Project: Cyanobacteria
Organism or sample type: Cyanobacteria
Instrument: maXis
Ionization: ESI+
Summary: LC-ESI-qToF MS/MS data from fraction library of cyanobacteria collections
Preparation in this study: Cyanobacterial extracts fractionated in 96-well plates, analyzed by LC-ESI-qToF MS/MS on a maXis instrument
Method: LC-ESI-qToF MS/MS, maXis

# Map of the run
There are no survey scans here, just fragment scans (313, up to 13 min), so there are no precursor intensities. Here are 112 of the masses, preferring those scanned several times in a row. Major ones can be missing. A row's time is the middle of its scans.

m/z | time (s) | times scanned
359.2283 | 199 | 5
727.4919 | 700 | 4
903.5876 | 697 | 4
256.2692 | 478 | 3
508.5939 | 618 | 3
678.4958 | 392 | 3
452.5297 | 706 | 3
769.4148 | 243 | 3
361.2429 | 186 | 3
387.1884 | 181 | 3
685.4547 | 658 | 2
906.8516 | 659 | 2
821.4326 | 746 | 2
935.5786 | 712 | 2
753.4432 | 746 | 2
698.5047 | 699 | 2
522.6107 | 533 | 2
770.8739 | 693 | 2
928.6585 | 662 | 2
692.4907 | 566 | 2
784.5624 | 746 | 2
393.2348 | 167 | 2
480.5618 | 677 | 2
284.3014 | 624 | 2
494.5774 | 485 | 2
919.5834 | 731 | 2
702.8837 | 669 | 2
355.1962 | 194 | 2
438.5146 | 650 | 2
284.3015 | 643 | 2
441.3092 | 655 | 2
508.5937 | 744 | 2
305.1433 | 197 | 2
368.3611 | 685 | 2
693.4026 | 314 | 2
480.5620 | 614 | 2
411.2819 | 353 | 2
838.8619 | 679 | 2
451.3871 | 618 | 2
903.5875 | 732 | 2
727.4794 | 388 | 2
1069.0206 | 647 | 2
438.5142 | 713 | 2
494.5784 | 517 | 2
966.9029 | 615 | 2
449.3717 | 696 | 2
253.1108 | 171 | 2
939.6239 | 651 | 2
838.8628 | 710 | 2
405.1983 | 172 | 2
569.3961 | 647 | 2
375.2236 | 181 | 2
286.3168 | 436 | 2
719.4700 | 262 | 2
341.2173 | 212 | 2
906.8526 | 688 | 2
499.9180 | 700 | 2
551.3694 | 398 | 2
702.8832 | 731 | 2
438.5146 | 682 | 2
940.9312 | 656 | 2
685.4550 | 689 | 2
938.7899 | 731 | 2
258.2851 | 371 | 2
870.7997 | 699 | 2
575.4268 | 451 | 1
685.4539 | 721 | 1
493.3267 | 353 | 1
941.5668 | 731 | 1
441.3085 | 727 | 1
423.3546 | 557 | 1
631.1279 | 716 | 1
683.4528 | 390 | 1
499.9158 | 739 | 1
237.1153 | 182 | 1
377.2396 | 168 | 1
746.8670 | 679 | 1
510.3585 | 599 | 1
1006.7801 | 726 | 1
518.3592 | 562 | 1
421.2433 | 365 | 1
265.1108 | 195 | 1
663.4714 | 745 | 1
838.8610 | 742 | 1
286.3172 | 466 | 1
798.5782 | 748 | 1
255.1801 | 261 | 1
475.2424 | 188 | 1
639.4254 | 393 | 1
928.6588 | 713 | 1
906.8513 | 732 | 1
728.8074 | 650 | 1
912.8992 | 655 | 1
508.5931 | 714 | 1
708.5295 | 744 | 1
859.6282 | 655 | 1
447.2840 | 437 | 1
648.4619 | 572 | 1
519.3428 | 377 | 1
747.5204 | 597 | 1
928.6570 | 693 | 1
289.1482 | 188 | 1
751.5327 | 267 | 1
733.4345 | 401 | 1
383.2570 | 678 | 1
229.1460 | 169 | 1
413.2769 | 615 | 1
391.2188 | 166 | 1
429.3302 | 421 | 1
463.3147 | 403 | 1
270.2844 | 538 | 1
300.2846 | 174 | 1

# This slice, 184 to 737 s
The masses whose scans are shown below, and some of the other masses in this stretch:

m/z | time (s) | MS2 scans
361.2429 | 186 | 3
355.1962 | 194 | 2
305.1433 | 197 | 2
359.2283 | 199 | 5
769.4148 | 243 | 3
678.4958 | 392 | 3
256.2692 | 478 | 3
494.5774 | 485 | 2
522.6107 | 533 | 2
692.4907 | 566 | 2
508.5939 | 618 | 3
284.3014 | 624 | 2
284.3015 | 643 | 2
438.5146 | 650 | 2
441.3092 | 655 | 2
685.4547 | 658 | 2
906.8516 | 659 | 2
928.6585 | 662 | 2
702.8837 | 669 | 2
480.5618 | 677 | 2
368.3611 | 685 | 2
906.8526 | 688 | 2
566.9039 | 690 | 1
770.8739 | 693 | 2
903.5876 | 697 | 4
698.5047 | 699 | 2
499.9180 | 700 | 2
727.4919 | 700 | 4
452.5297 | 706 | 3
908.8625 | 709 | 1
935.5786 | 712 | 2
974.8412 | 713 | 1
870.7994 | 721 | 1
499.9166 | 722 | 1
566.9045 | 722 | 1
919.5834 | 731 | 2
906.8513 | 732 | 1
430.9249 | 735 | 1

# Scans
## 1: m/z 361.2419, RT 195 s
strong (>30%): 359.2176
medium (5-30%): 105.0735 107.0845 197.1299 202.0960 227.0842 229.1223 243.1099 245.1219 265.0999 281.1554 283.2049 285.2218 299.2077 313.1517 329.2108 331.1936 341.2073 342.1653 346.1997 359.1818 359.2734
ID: Best ion formula, uncertain: C22H33O4+. Another ion of the same compound would help confirm this. Much of the strong signal is not assigned to this ion.

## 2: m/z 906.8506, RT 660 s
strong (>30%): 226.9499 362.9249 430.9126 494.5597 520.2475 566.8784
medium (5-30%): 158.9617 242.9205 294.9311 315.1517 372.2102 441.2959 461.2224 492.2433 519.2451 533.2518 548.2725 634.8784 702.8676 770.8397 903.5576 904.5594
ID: Best ion formula, uncertain: C57H112NO6+. Much of the strong signal is not assigned to this ion.

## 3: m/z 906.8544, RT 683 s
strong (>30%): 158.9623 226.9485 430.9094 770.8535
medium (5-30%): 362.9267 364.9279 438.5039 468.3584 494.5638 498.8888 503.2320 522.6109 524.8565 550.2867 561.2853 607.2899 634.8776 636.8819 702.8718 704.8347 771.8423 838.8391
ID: Best ion formula, uncertain: C57H112NO6+. This scan alone may not settle the call. Much of the strong signal is not assigned to this ion.

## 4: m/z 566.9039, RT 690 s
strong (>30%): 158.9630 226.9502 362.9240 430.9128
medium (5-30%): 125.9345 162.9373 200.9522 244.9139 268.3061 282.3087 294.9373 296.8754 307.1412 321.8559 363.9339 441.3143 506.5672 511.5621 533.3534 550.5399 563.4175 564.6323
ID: Likely inorganic or metal-containing ion.

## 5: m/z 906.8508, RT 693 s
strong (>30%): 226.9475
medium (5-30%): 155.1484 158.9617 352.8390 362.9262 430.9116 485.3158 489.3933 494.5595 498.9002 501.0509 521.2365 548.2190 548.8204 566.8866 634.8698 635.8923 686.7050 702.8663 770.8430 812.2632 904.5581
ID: Best ion formula, uncertain: C57H112NO6+. Much of the strong signal is not assigned to this ion.

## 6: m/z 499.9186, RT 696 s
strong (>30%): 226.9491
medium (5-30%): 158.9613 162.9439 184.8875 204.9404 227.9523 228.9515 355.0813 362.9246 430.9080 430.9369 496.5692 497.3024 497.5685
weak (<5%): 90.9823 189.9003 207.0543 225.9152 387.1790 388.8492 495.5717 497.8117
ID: Likely inorganic or metal-containing ion. This scan alone may not settle the call.

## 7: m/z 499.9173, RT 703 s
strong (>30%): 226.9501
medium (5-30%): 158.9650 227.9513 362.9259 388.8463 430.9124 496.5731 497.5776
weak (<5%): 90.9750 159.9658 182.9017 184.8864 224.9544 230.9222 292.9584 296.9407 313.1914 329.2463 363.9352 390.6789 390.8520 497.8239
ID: Likely inorganic or metal-containing ion.

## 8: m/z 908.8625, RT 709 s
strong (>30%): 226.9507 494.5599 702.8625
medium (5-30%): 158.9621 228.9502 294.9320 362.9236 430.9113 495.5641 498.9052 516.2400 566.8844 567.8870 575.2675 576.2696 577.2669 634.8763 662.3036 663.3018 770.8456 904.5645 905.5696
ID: Best ion formula, uncertain: C57H114NO6+. Much of the strong signal is not assigned to this ion.

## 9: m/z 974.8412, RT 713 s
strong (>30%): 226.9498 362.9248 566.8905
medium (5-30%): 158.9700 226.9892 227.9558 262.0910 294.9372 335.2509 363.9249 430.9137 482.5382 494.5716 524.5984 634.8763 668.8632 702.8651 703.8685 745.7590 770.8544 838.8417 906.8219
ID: Best ion formula, uncertain: C58H113NNaO8+. Another ion of the same compound would help confirm this. Much of the strong signal is not assigned to this ion.

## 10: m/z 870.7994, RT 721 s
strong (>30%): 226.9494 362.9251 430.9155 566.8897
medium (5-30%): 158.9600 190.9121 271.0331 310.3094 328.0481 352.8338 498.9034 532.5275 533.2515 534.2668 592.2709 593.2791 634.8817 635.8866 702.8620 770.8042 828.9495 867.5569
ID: Best ion formula, uncertain: C56H104NO5+. Another ion of the same compound would help confirm this. Much of the strong signal is not assigned to this ion.

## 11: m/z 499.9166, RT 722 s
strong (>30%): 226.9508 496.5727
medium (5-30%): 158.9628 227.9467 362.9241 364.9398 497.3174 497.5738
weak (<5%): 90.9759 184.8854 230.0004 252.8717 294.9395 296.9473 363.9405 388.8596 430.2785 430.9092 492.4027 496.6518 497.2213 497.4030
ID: Likely inorganic or metal-containing ion.

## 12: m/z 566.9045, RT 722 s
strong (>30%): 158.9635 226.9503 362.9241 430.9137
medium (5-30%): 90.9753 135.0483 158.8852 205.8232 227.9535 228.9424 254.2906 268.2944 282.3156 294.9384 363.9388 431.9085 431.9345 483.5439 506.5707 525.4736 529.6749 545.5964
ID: Likely inorganic or metal-containing ion.

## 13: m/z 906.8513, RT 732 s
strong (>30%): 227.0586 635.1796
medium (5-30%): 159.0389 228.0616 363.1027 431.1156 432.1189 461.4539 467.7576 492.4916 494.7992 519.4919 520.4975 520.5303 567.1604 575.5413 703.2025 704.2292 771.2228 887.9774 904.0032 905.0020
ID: Best ion formula, uncertain: C57H112NO6+. Much of the strong signal is not assigned to this ion.

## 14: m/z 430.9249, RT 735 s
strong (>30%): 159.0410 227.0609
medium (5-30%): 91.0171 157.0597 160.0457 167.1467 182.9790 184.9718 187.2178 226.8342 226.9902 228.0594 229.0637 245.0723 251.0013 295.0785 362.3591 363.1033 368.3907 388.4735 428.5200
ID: Likely inorganic or metal-containing ion. This scan alone may not settle the call.

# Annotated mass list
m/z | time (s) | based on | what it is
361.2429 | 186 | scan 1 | tentatively C22H33O4+ (the spectrum may be mixed)
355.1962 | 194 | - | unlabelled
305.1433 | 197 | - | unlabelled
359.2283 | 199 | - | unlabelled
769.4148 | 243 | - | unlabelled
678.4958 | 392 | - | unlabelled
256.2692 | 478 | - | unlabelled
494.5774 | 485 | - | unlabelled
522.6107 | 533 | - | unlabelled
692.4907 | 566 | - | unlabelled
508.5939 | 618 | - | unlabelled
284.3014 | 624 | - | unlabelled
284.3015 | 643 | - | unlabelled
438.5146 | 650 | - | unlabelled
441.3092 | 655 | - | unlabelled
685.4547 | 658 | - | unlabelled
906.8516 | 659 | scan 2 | tentatively C57H112NO6+ (the spectrum may be mixed)
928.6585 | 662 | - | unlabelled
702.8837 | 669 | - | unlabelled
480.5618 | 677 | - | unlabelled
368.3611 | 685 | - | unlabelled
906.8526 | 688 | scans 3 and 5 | tentatively C57H112NO6+ (the spectrum may be mixed)
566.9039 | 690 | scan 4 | probably an inorganic or metal-containing ion
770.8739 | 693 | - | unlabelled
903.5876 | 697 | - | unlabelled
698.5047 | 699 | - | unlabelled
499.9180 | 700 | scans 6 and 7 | probably an inorganic or metal-containing ion
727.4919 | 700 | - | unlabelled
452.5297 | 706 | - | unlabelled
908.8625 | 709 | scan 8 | tentatively C57H114NO6+ (the spectrum may be mixed)
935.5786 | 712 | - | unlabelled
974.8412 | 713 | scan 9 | tentatively C58H113NNaO8+ (the spectrum may be mixed)
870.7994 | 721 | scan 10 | tentatively C56H104NO5+ (the spectrum may be mixed)
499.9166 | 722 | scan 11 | probably an inorganic or metal-containing ion
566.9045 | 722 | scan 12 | probably an inorganic or metal-containing ion
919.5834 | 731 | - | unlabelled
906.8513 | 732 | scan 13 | tentatively C57H112NO6+ (the spectrum may be mixed)
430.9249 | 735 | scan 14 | probably an inorganic or metal-containing ion